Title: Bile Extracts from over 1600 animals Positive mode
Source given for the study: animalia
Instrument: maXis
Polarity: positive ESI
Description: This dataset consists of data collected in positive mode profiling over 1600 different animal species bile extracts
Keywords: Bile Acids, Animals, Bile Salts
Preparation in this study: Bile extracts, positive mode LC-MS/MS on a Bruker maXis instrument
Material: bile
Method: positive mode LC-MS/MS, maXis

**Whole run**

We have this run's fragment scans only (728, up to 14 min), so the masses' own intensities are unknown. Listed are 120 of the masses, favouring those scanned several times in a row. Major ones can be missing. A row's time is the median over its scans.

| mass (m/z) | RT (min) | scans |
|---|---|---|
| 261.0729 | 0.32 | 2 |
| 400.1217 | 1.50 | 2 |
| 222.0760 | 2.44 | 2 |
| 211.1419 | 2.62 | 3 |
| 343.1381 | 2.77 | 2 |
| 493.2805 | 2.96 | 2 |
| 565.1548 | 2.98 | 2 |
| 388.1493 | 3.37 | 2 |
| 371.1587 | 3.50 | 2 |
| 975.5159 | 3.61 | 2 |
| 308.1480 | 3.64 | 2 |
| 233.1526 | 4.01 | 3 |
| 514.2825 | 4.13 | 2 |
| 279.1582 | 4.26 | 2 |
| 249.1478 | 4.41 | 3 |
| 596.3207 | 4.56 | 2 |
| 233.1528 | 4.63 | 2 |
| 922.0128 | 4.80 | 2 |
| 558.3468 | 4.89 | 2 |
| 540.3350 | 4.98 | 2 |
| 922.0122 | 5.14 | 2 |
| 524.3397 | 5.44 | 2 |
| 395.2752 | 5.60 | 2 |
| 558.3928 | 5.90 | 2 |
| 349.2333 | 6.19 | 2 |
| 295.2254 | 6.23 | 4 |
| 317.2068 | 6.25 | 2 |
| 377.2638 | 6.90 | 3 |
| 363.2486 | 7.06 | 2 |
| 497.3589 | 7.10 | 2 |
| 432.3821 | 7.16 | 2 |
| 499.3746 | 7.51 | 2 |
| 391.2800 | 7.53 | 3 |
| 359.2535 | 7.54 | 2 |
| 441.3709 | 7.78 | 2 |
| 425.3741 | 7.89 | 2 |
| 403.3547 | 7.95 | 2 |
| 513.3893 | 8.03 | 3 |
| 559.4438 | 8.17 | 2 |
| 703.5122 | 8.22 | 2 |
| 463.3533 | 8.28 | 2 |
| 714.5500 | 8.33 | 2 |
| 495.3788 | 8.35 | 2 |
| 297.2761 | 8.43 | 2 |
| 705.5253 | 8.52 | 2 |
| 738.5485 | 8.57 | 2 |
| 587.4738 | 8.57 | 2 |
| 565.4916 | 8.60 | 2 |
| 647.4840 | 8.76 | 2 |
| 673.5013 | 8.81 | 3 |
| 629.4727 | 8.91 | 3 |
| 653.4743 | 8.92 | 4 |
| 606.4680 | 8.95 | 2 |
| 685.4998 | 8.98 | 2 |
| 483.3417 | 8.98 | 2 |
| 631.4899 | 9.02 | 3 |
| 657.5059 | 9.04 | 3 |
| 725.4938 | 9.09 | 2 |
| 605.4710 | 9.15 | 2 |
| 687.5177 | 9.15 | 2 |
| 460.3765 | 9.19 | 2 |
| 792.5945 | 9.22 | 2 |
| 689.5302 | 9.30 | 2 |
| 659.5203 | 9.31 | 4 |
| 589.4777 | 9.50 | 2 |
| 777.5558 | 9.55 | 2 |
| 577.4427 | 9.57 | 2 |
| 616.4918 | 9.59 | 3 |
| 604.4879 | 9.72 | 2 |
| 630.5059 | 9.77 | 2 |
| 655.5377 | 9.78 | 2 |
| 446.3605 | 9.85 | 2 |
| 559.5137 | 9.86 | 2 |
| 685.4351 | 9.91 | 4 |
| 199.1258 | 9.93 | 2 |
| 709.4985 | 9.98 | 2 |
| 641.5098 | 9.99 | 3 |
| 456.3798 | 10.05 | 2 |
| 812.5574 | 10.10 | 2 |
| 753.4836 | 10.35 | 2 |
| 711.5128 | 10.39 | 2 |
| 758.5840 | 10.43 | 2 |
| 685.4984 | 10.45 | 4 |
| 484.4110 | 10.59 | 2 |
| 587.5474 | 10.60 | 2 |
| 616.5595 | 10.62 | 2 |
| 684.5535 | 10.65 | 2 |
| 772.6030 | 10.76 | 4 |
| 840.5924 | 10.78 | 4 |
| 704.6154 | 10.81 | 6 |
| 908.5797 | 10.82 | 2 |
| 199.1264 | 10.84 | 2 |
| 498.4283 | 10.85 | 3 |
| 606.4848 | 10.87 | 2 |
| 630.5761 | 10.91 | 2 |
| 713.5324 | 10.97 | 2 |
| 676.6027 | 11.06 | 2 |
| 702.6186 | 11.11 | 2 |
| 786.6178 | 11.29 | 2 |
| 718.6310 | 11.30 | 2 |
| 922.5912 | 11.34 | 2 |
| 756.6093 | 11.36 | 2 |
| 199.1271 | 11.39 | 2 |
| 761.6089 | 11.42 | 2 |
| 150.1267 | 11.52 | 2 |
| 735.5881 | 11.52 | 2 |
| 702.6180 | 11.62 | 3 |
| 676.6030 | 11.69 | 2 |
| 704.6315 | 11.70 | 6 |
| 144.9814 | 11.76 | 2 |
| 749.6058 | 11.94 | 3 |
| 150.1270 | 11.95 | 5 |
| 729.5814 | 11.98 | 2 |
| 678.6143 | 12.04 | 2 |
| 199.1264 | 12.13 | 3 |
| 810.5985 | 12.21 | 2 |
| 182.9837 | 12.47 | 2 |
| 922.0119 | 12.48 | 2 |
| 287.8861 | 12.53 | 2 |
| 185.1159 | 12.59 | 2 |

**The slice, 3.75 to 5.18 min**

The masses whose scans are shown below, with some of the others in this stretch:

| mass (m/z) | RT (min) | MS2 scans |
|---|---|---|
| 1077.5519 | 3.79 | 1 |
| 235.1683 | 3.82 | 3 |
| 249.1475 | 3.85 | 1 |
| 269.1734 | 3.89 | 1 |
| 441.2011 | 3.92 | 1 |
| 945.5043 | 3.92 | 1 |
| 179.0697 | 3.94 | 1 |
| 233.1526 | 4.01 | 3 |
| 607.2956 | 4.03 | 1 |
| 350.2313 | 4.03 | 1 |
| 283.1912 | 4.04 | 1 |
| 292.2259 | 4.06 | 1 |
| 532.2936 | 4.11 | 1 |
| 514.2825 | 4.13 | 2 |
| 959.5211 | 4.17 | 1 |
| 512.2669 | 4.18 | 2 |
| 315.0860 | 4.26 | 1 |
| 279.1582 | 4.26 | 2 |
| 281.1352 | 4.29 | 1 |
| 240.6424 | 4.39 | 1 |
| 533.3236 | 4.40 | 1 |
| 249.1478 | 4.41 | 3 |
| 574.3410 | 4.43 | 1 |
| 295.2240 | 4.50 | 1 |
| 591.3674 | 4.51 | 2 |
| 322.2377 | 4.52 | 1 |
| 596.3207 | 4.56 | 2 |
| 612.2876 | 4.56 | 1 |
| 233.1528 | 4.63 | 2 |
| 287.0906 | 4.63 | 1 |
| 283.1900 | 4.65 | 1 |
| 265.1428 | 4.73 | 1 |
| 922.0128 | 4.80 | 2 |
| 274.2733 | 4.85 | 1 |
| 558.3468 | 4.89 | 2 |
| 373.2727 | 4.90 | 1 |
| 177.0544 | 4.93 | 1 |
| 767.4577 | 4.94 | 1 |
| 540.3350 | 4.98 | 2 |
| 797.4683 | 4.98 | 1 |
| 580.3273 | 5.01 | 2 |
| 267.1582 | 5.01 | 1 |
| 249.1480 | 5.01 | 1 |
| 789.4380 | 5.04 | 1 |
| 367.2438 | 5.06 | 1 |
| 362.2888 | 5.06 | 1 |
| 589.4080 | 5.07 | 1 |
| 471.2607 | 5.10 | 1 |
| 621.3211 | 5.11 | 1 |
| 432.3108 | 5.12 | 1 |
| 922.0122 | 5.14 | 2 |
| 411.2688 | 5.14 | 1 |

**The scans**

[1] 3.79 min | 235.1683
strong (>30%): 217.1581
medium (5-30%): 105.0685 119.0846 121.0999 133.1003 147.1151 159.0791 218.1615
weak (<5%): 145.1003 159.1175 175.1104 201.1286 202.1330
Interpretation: Tentatively Valerenic acid, CC(=CC1CCC(C)C2CCC(C)=C12)C(=O)O or a related isomer (C15H22O2, [M+H]+).
Structure candidates for C15H22O2 [M+H]+, most likely first:
- Valerenic acid, CC(=CC1CCC(C)C2CCC(C)=C12)C(=O)O, p=0.21
- something else, p=0.79
Peak assignments:
- 105.0685 = C8H9+
- 119.0846 = C9H11+
- 121.0999 = C9H13+
- 133.1003 = C10H13+
- 145.1003 = C11H13+ (loss of C4H10O2)
- 147.1151 = C11H15+ (loss of C4H8O2)
- 217.1581 = C15H21O+ (loss of H2O)

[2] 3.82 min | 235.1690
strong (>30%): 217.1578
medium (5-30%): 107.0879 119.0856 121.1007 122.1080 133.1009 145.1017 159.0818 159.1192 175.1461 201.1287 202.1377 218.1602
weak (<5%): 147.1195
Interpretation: C15H23O2+; most likely C15H22O2 as [M+H]+. No structure assigned.
Peak assignments:
- 119.0856 = C9H11+
- 121.1007 = C9H13+
- 133.1009 = C10H13+
- 145.1017 = C11H13+ (loss of C4H10O2)
- 217.1578 = C15H21O+ (loss of H2O)

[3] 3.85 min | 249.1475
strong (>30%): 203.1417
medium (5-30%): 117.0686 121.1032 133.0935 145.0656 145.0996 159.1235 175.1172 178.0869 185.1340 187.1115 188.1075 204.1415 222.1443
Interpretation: Composition C15H21O3+; not identified further.
Peak assignments:
- 117.0686 = C9H9+
- 145.0656 = C10H9O+
- 145.0996 = C11H13+
- 187.1115 = C13H15O+ (loss of C2H6O2)
- 203.1417 = C14H19O+ (loss of CH2O2)

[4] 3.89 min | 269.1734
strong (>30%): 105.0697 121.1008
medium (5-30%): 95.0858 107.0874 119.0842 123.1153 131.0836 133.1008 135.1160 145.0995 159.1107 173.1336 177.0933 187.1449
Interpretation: C15H25O4+; most likely C15H24O4 as [M+H]+. No structure assigned.
Peak assignments:
- 95.0858 = C7H11+
- 105.0697 = C8H9+
- 119.0842 = C9H11+
- 121.1008 = C9H13+
- 123.1153 = C9H15+
- 133.1008 = C10H13+
- 135.1160 = C10H15+
- 145.0995 = C11H13+

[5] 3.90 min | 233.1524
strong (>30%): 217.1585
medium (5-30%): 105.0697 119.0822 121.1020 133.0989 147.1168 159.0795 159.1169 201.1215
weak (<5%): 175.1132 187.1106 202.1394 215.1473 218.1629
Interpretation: Composition C15H21O2+; not identified further.

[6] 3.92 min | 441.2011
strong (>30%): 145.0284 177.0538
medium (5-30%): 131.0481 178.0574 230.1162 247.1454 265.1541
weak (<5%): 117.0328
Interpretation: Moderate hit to Diferuloyl putrescine, COc1cc(C=CC(=O)NCCCCNC(=O)C=Cc2ccc(O)c(OC)c2)ccc1O; C24H28N2O6 as [M+H]+. The formula is firmer than the structure.
Peak assignments:
- 117.0328 = C8H5O+
- 145.0284 = C9H5O2+
- 177.0538 = C10H9O3+
- 247.1454 = C19H19+
- 265.1541 = C14H21N2O3+

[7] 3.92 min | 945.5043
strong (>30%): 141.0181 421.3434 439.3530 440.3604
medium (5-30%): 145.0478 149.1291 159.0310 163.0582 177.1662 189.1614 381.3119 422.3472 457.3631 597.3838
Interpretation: C47H77O19+; most likely C47H76O19 as [M+H]+. No structure assigned.
Structure candidates for C47H76O19 [M+H]+, most likely first:
- Kudzusaponin SA2, CC1(C)CC2C3=CCC4C5(C)CCC(OC6OC(C(=O)O)C(O)C(O)C6OC6OC(CO)C(O)C(O)C6O)C(C)(CO)C5CCC4(C)C3(C)CCC2(C)C(OC2OCC(O)C(O)C2O)C1O, p=0.20
- CC1(C)CC2C3=CCC4C5(C)CCC(OC6OC(C(=O)O)C(O)C(O)C6OC6OC(CO)C(O)C(O)C6O)C(C)(CO)C5CCC4(C)C3(C)CCC2(C)C(O)C1OC1OCC(O)C(O)C1O, p=0.03
- something else, p=0.77
Peak assignments:
- 141.0181 = C6H5O4+
- 145.0478 = C6H9O4+
- 381.3119 = C27H41O+
- 421.3434 = C30H45O+
- 439.3530 = C30H47O2+
- 457.3631 = C30H49O3+
- 597.3838 = C29H57O12+

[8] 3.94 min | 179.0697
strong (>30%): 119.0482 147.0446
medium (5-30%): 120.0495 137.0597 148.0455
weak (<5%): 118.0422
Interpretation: Tentatively Methyl 4-hydroxycinnamate, COC(=O)C=Cc1ccc(O)cc1 (C10H10O3, [M+H]+).
Structure candidates for C10H10O3 [M+H]+, most likely first:
- Methyl 4-hydroxycinnamate, COC(=O)C=Cc1ccc(O)cc1, p=0.63
- methyl (2E)-3-(3-hydroxyphenyl)acrylate, COC(=O)C=Cc1cccc(O)c1, p=0.04
- something else, p=0.33
Peak assignments:
- 119.0482 = C8H7O+ (loss of C2H4O2)
- 137.0597 = C8H9O2+ (loss of C2H2O)
- 147.0446 = C9H7O2+ (loss of CH4O)

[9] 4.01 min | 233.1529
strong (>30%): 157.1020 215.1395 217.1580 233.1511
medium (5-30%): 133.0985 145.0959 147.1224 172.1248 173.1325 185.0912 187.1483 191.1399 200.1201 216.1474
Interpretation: Composition C15H21O2+; not identified further.

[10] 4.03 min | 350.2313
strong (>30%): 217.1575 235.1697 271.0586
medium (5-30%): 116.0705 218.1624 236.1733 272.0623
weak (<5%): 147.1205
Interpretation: Composition C20H32NO4+; not identified further.
Peak assignments:
- 116.0705 = C5H10NO2+
- 217.1575 = C15H21O+
- 235.1697 = C15H23O2+

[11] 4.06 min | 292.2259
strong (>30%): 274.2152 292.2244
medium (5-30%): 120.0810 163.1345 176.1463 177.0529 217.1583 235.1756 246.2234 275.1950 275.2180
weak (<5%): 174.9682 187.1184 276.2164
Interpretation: C18H30NO2+; most likely C18H29NO2 as [M+H]+. No structure assigned.
Peak assignments:
- 120.0810 = C8H10N+
- 217.1583 = C15H21O+ (loss of C3H9NO)
- 274.2152 = C18H28NO+ (loss of H2O)
- 292.2244 = precursor

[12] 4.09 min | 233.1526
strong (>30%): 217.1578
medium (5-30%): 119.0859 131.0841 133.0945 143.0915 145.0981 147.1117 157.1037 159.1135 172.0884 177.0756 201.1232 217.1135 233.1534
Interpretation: Composition C15H21O2+; not identified further.

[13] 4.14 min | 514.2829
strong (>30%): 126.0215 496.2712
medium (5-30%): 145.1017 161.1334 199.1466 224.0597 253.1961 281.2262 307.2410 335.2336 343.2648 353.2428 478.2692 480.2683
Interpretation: C26H44NO7S+; most likely C26H43NO7S as [M+H]+. No structure assigned.
Structure candidates, most likely first:
- CC(CC(O)C(=O)NCCS(=O)(=O)O)C1CCC2C3C(=O)CC4CC(O)CCC4(C)C3CCC12C as [M+H]+ (in silico), p=0.13
- CC(C=CC(=O)NCCS(=O)(=O)O)C1CCC2C3C(O)C(O)C4CC(O)CCC4(C)C3CCC12C as [M+H]+, p=0.04
- CC(CC(O)C(=O)NCCS(=O)(=O)O)C1CC(O)C2C3C(O)CC4CC(O)CCC4(C)C3CCC12C as [M+H-H2O]+, p=0.04
- something else, p=0.79
Peak assignments:
- 126.0215 = C2H8NO3S+
- 145.1017 = C11H13+
- 199.1466 = C15H19+
- 224.0597 = C7H14NO5S+
- 281.2262 = C21H29+
- 307.2410 = C23H31+
- 335.2336 = C24H31O+
- 496.2712 = C26H42NO6S+ (loss of H2O)

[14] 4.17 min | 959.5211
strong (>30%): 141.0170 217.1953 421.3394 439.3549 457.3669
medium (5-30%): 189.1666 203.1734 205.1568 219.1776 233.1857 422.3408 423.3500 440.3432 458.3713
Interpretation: Tentatively CC1OC(OC2C(OC3C(OC4CCC5(C)C(CCC6(C)C5CC=C5C7CC(C)(CO)CC(O)C7(C)CCC56C)C4(C)CO)OC(C(=O)O)C(O)C3O)OC(CO)C(O)C2O)C(O)C(O)C1O or a related isomer (C48H78O19, [M+H]+).
Structure candidates for C48H78O19 [M+H]+, most likely first:
- CC1OC(OC2C(OC3C(OC4CCC5(C)C(CCC6(C)C5CC=C5C7CC(C)(CO)CC(O)C7(C)CCC56C)C4(C)CO)OC(C(=O)O)C(O)C3O)OC(CO)C(O)C2O)C(O)C(O)C1O, p=0.26
- soyasaponin A3, CC1OC(OC2C(OC3C(OC4CCC5(C)C(CCC6(C)C5CC=C5C7CC(C)(C)C(O)C(O)C7(C)CCC56C)C4(C)CO)OC(C(=O)O)C(O)C3O)OC(CO)C(O)C2O)C(O)C(O)C1O, p=0.11
- CC1OC(OC2C(OC3C(OC4CCC5(C)C(CCC6(C)C5CC=C5C7CC(C)(CO)C(C)C(O)C7(C)CCC56C)C4CO)OC(C(=O)O)C(O)C3O)OC(CO)C(O)C2O)C(O)C(O)C1O, p=0.05
- something else, p=0.58
Peak assignments:
- 141.0170 = C6H5O4+
- 205.1568 = C14H21O+
- 217.1953 = C16H25+
- 439.3549 = C30H47O2+
- 457.3669 = C30H49O3+

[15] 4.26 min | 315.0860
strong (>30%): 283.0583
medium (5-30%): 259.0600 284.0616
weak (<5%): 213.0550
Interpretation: C17H15O6+; most likely C17H14O6 as [M+H]+. No structure assigned.
Peak assignments:
- 213.0550 = C13H9O3+
- 259.0600 = C14H11O5+ (loss of C3H4O)
- 283.0583 = C16H11O5+ (loss of CH4O)

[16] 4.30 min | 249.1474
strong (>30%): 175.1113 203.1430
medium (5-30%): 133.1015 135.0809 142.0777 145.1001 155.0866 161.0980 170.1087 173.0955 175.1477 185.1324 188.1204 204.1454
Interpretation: Composition C15H21O3+; not identified further. A better scan would help confirm this.
Peak assignments:
- 133.1015 = C10H13+
- 135.0809 = C9H11O+
- 145.1001 = C11H13+
- 173.0955 = C12H13O+ (loss of C3H8O2)
- 175.1113 = C12H15O+ (loss of C3H6O2)
- 175.1477 = C13H19+ (loss of C2H2O3)
- 185.1324 = C14H17+ (loss of CH2O2 + H2O)
- 203.1430 = C14H19O+ (loss of CH2O2)

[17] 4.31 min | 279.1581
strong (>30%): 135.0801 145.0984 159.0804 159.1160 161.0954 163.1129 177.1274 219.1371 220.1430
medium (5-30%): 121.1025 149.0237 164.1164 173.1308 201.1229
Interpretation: Composition C16H23O4+; not identified further.
Peak assignments:
- 135.0801 = C9H11O+
- 149.0237 = C8H5O3+
- 159.0804 = C11H11O+
- 159.1160 = C12H15+
- 161.0954 = C11H13O+
- 173.1308 = C13H17+
- 177.1274 = C12H17O+
- 219.1371 = C14H19O2+ (loss of C2H4O2)

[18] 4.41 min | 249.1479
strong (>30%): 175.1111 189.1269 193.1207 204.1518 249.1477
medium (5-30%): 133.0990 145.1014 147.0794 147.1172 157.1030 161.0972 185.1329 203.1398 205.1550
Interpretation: C15H21O3+; most likely C15H20O3 as [M+H]+. No structure assigned.
Peak assignments:
- 145.1014 = C11H13+
- 147.0794 = C10H11O+
- 147.1172 = C11H15+
- 175.1111 = C12H15O+ (loss of C3H6O2)
- 185.1329 = C14H17+ (loss of CH2O2 + H2O)
- 189.1269 = C13H17O+ (loss of C2H4O2)
- 193.1207 = C12H17O2+ (loss of C3H4O)
- 249.1477 = precursor

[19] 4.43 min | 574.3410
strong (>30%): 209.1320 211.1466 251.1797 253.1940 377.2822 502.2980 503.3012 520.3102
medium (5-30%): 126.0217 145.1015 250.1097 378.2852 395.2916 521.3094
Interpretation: C29H52NO8S+; most likely C29H51NO8S as [M+H]+. No structure assigned. Likely class: Steroids and steroid derivatives.
Peak assignments:
- 126.0217 = C2H8NO3S+
- 145.1015 = C11H13+
- 209.1320 = C16H17+
- 211.1466 = C16H19+
- 250.1097 = C10H20NO4S+
- 251.1797 = C19H23+
- 253.1940 = C19H25+
- 377.2822 = C27H37O+
- 395.2916 = C27H39O2+
- 502.2980 = C29H44NO4S+
- 520.3102 = C29H46NO5S+ (loss of 3 H2O)
- 521.3094 = C26H49O8S+ (loss of C3H3N)

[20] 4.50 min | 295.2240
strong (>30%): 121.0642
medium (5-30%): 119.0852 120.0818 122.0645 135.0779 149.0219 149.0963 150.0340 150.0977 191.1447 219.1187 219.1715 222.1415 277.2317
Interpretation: Best ion formula, uncertain: C18H31O3+. A better scan would help confirm this.
Peak assignments:
- 119.0852 = C9H11+
- 121.0642 = C8H9O+
- 149.0963 = C10H13O+

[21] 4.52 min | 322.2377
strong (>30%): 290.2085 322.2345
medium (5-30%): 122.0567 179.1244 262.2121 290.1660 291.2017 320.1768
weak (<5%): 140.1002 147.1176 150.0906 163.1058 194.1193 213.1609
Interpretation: Best ion formula, uncertain: C19H32NO3+.

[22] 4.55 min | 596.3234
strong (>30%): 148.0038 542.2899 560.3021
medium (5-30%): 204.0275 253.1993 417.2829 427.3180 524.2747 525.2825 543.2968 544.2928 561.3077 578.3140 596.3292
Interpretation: Level 2: C29H51NO8S | [M+Na]+ | CC(CCC(O)C(C)C(=O)NCCS(=O)(=O)O)C1CCC2C3C(O)CC4CC(O)CCC4(C)C3CC(O)C12C.
Peak assignments:
- 148.0038 = C2H7NNaO3S+
- 253.1993 = C16H29S+
- 578.3140 = C29H49NNaO7S+ (loss of H2O)

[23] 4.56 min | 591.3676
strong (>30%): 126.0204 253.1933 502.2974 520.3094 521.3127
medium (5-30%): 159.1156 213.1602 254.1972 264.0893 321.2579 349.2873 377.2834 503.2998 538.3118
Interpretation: Comes out with scan 22, and the two masses fit one molecule, C29H51NO8S, as [M+Na]+ there and [M+NH4]+ here. Tentatively CC(CCC(O)C(C)C(=O)NCCS(=O)(=O)O)C1CCC2C3C(O)CC4CC(O)CCC4(C)C3CC(O)C12C (C29H51NO8S, [M+NH4]+).
Structure candidates for C29H51NO8S [M+NH4]+, most likely first:
- CC(CCC(O)C(C)C(=O)NCCS(=O)(=O)O)C1CCC2C3C(O)CC4CC(O)CCC4(C)C3CC(O)C12C, p=0.56
- something else, p=0.44
Peak assignments:
- 159.1156 = C12H15+
- 213.1602 = C11H21N2O2+
- 253.1933 = C19H25+
- 264.0893 = C10H18NO5S+
- 502.2974 = C29H44NO4S+
- 520.3094 = C29H46NO5S+

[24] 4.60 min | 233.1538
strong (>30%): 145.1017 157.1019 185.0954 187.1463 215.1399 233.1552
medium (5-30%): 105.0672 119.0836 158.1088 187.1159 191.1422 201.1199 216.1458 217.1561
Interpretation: Losses from the precursor: C2H2O to 191.1422. By mass alone: 157.1019 C12H13+, 145.1017 C11H13+. Formula: undetermined. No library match.

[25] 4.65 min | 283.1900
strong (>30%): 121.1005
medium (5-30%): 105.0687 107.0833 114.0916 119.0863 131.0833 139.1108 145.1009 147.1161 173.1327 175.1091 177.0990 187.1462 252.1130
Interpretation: C16H27O4+; most likely C16H26O4 as [M+H]+. No structure assigned.
Peak assignments:
- 105.0687 = C8H9+
- 119.0863 = C9H11+
- 121.1005 = C9H13+
- 139.1108 = C9H15O+
- 145.1009 = C11H13+
- 147.1161 = C11H15+
- 173.1327 = C13H17+
- 187.1462 = C14H19+

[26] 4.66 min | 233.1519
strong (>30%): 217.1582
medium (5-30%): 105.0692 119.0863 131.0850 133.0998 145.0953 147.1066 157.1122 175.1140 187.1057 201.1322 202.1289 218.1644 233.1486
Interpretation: Composition C15H21O2+; not identified further.

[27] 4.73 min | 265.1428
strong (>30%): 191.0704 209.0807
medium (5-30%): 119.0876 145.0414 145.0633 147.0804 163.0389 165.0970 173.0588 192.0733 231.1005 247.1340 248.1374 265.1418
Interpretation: C15H21O4+; most likely C15H20O4 as [M+H]+. No structure assigned.
Structure candidates for C15H20O4 [M+H]+, most likely first:
- Hulupinic acid, CC(C)=CCC1(CC=C(C)C)C(=O)C(O)=C(O)C1=O, p=0.11
- something else, p=0.89
Peak assignments:
- 145.0633 = C10H9O+
- 147.0804 = C10H11O+
- 163.0389 = C9H7O3+
- 191.0704 = C11H11O3+ (loss of C4H10O)
- 209.0807 = C11H13O4+ (loss of C4H8)
- 231.1005 = C14H15O3+
- 247.1340 = C15H19O3+ (loss of H2O)
- 265.1418 = precursor

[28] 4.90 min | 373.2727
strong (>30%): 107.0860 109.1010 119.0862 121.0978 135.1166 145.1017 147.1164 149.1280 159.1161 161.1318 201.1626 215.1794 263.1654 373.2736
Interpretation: Composition C24H37O3+; not identified further. Possibly formed in the source.
Peak assignments:
- 107.0860 = C8H11+
- 109.1010 = C8H13+
- 119.0862 = C9H11+
- 135.1166 = C10H15+
- 145.1017 = C11H13+
- 147.1164 = C11H15+
- 159.1161 = C12H15+
- 161.1318 = C12H17+
- 201.1626 = C15H21+
- 215.1794 = C16H23+
- 263.1654 = C16H23O3+
- 373.2736 = precursor

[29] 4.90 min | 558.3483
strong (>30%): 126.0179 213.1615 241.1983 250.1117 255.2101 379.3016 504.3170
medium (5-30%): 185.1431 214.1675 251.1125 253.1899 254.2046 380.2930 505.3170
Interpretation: Tentatively CC(CCCC(C)C1CCC2C3C(O)CC4CC(O)CCC4(C)C3CC(O)C12C)C(=O)NCCS(=O)(=O)O or a related isomer (C29H51NO7S, [M+H]+).
Structure candidates for C29H51NO7S [M+H]+, most likely first:
- CC(CCCC(C)C1CCC2C3C(O)CC4CC(O)CCC4(C)C3CC(O)C12C)C(=O)NCCS(=O)(=O)O, p=0.25
- CC(CCCC(C)C1C(O)CC2C3C(O)CC4CC(O)CCC4(C)C3CCC21C)C(=O)NCCS(=O)(=O)O (in silico), p=0.06
- CC(CCCC(C)C1CCC2C3C(O)CC4CC(O)CC(O)C4(C)C3CCC12C)C(=O)NCCS(=O)(=O)O, p=0.05
- something else, p=0.64
Peak assignments:
- 126.0179 = C5H4NO3+
- 213.1615 = C16H21+
- 241.1983 = C15H29S+
- 250.1117 = C10H20NO4S+
- 255.2101 = C19H27+
- 380.2930 = C26H38NO+
- 505.3170 = C26H49O7S+ (loss of C3H3N)

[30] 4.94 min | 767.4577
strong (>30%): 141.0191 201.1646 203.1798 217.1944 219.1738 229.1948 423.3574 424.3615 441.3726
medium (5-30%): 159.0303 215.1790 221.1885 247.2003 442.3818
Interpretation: [M+H]+ of C41H66O13; probably Soyasaponin IV, CC1(C)CC(O)C2(C)CCC3(C)C(=CCC4C5(C)CCC(OC6OC(C(=O)O)C(O)C(O)C6OC6OCC(O)C(O)C6O)C(C)(CO)C5CCC43C)C2C1 or a near isomer.
Structure candidates for C41H66O13 [M+H]+, most likely first:
- Soyasaponin IV, CC1(C)CC(O)C2(C)CCC3(C)C(=CCC4C5(C)CCC(OC6OC(C(=O)O)C(O)C(O)C6OC6OCC(O)C(O)C6O)C(C)(CO)C5CCC43C)C2C1, p=0.30
- CC1(C)CC(O)C2(C)CCC3(C)C(=CCC4C5(C)CCC(OC6OC(C(=O)O)C(O)C(O)C6OC6OC(CO)C(O)C6O)C(C)(CO)C5CCC43C)C2C1, p=0.05
- something else, p=0.65
Peak assignments:
- 201.1646 = C15H21+
- 203.1798 = C15H23+
- 215.1790 = C16H23+
- 217.1944 = C16H25+
- 219.1738 = C15H23O+
- 221.1885 = C15H25O+
- 229.1948 = C17H25+
- 423.3574 = C30H47O+
- 441.3726 = C30H49O2+

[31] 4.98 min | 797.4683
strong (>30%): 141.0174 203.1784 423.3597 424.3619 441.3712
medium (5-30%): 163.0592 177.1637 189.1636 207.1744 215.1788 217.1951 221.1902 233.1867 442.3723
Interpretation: Tentatively Soyasaponin III, CC1(C)CC(O)C2(C)CCC3(C)C(=CCC4C5(C)CCC(OC6OC(C(=O)O)C(O)C(O)C6OC6OC(CO)C(O)C(O)C6O)C(C)(CO)C5CCC43C)C2C1 or a related isomer (C42H68O14, [M+H]+). Likely class: Prenol lipids.
Peak assignments:
- 141.0174 = C6H5O4+
- 163.0592 = C6H11O5+
- 177.1637 = C13H21+
- 189.1636 = C14H21+
- 203.1784 = C15H23+
- 207.1744 = C14H23O+
- 215.1788 = C16H23+
- 217.1951 = C16H25+
- 221.1902 = C15H25O+
- 423.3597 = C30H47O+
- 441.3712 = C30H49O2+

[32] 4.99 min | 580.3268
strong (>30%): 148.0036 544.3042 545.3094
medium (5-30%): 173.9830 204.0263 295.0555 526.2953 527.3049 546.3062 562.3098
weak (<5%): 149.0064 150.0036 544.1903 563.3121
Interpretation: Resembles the [M+Na]+ spectrum of Taurodeoxycholic acid (CC(CCC(=O)NCCS(=O)(=O)O)C1CCC2C3CCC4CC(O)CCC4(C)C3CC(O)C12C, m/z 522.2860); the precursor differs by +C3H6O. Formula C29H51NO7S, [M+Na]+. The scaffold is a hypothesis.
Peak assignments:
- 150.0036 = C3H4NO6+

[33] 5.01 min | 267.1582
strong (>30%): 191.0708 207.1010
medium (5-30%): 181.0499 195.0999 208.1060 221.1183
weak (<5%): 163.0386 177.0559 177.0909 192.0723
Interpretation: C15H23O4+; most likely C15H22O4 as [M+H]+. No structure assigned.
Peak assignments:
- 177.0909 = C11H13O2+ (loss of C4H10O2)
- 181.0499 = C9H9O4+ (loss of C6H14)
- 195.0999 = C11H15O3+ (loss of C4H8O)
- 207.1010 = C12H15O3+ (loss of C3H8O)
- 221.1183 = C13H17O3+ (loss of C2H6O)

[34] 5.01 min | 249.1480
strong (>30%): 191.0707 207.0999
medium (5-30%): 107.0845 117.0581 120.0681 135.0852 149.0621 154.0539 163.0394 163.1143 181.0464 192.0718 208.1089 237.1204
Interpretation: Elutes with scan 33, and together they fit one molecule, C15H22O4, as [M+H]+ there and [M+H-H2O]+ here. That would make the ion C15H21O3+.
Structure candidates for C15H20O3 [M+H]+, most likely first:
- 5-methoxy-2,2-dimethyl-7-propan-2-yloxychromene, COc1cc(OC(C)C)cc2c1C=CC(C)(C)O2, p=0.14
- 6-methoxy-2,2-dimethyl-7-propan-2-yloxychromene, COc1cc2c(cc1OC(C)C)OC(C)(C)C=C2, p=0.09
- 8-methoxy-2,2-dimethyl-7-propoxychromene, CCCOc1ccc2c(c1OC)OC(C)(C)C=C2, p=0.06
- 8-methoxy-2,2-dimethyl-7-propan-2-yloxychromene, COc1c(OC(C)C)ccc2c1OC(C)(C)C=C2, p=0.05
- 7-methoxy-2,2-dimethyl-6-propan-2-yloxychromene, COc1cc2c(cc1OC(C)C)C=CC(C)(C)O2, p=0.03
- something else, p=0.63
Peak assignments:
- 107.0845 = C8H11+
- 163.0394 = C9H7O3+ (loss of C6H14)
- 191.0707 = C11H11O3+ (loss of C4H10)
- 207.0999 = C12H15O3+ (loss of C3H6)

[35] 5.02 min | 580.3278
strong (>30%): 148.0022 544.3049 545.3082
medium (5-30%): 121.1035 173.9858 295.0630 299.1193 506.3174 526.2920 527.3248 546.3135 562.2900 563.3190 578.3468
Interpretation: Best ion formula, uncertain: C29H51NNaO7S+.
Structure candidates for C29H51NO7S [M+Na]+, most likely first:
- CC(CCC(O)C(C)C(=O)NCCS(=O)(=O)O)C1CCC2C3C(O)CC4CC(O)CCC4(C)C3CCC12C (in silico), p=0.11
- something else, p=0.89
Peak assignments:
- 173.9858 = C5H4NO4S+
- 295.0630 = C14H15O5S+

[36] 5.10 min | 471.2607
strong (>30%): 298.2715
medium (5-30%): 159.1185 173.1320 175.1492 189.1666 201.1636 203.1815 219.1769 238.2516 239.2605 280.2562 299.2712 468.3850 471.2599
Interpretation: By mass alone: 173.1320 C13H17+. Formula: undetermined. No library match.

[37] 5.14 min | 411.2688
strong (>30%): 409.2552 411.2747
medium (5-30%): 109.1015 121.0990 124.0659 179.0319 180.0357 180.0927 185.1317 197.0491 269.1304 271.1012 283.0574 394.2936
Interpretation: By mass alone: 109.1015 C8H13+. Formula: undetermined. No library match.

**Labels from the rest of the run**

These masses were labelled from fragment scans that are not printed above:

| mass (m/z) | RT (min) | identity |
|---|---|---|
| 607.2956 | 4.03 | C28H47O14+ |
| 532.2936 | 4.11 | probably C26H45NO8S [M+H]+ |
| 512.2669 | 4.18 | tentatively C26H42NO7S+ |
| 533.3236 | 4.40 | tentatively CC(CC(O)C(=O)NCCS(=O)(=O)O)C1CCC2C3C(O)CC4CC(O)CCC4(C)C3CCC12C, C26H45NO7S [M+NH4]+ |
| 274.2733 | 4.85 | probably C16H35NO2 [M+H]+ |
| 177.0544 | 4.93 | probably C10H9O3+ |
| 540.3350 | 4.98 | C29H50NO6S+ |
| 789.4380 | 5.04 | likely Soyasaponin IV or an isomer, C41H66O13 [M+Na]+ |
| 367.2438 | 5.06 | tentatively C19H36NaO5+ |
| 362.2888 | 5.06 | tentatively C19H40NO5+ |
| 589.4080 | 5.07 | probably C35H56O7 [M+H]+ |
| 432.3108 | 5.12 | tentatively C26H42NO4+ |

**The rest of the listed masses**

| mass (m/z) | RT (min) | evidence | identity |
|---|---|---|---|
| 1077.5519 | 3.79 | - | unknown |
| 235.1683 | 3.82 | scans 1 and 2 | tentatively Valerenic acid or an isomer, C15H22O2 [M+H]+ |
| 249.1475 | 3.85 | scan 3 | C15H21O3+ |
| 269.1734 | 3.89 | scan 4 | probably C15H24O4 [M+H]+ |
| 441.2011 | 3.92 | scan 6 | tentatively Diferuloyl putrescine or an isomer, C24H28N2O6 [M+H]+ |
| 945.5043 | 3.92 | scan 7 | probably C47H76O19 [M+H]+ |
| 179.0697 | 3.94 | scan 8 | tentatively Methyl 4-hydroxycinnamate, C10H10O3 [M+H]+ |
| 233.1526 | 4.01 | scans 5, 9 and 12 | probably C15H21O2+ |
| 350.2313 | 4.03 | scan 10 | C20H32NO4+ |
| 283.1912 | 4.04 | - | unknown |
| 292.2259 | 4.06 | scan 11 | probably C18H29NO2 [M+H]+ |
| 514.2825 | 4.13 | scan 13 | probably C26H43NO7S [M+H]+ |
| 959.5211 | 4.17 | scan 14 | tentatively CC1OC(OC2C(OC3C(OC4CCC5(C)C(CCC6(C)C5CC=C5C7CC(C)(CO)CC(O)C7(C)CCC56C)C4(C)CO)OC(C(=O)O)C(O)C3O)OC(CO)C(O)C2O)C(O)C(O)C1O or an isomer, C48H78O19 [M+H]+ |
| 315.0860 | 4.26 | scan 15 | probably C17H14O6 [M+H]+ |
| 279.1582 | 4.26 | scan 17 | C16H23O4+ |
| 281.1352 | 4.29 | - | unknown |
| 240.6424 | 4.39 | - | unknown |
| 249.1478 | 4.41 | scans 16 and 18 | probably C15H20O3 [M+H]+ |
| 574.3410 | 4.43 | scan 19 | probably C29H51NO8S [M+H]+ |
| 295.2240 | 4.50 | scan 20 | tentatively C18H31O3+ |
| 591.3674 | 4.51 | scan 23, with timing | probably [M+NH4]+ of the molecule that gives 596.3207 (C29H51NO8S) |
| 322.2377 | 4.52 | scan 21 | tentatively C19H32NO3+ |
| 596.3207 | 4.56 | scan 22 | putatively CC(CCC(O)C(C)C(=O)NCCS(=O)(=O)O)C1CCC2C3C(O)CC4CC(O)CCC4(C)C3CC(O)C12C, C29H51NO8S [M+Na]+ |
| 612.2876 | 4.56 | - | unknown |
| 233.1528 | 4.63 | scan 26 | probably C15H21O2+ |
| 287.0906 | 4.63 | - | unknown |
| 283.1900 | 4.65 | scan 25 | probably C16H26O4 [M+H]+ |
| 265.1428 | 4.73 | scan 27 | probably C15H20O4 [M+H]+ |
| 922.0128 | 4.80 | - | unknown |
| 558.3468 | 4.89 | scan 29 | tentatively CC(CCCC(C)C1CCC2C3C(O)CC4CC(O)CCC4(C)C3CC(O)C12C)C(=O)NCCS(=O)(=O)O or an isomer, C29H51NO7S [M+H]+ |
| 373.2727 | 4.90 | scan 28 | C24H37O3+ |
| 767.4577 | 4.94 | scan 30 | likely Soyasaponin IV or an isomer, C41H66O13 [M+H]+ |
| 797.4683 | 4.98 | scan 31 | tentatively Soyasaponin III or an isomer, C42H68O14 [M+H]+ |
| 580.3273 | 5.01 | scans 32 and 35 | probably C29H51NO7S [M+Na]+ |
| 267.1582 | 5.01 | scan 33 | probably C15H22O4 [M+H]+ |
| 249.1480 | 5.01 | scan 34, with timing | probably [M+H-H2O]+ of the molecule that gives 267.1582 (C15H22O4) |
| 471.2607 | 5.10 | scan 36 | unknown |
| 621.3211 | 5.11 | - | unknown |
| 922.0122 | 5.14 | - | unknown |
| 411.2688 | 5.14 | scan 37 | unknown |

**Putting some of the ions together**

- At 4.56 min, 2 masses probably come from one molecule, putatively CC(CCC(O)C(C)C(=O)NCCS(=O)(=O)O)C1CCC2C3C(O)CC4CC(O)CCC4(C)C3CC(O)C12C (C29H51NO8S): 596.3207 [M+Na]+ and 591.3674 [M+NH4]+.
- At 5.01 min, 2 masses probably come from one molecule, C15H22O4: 267.1582 [M+H]+ and 249.1480 [M+H-H2O]+.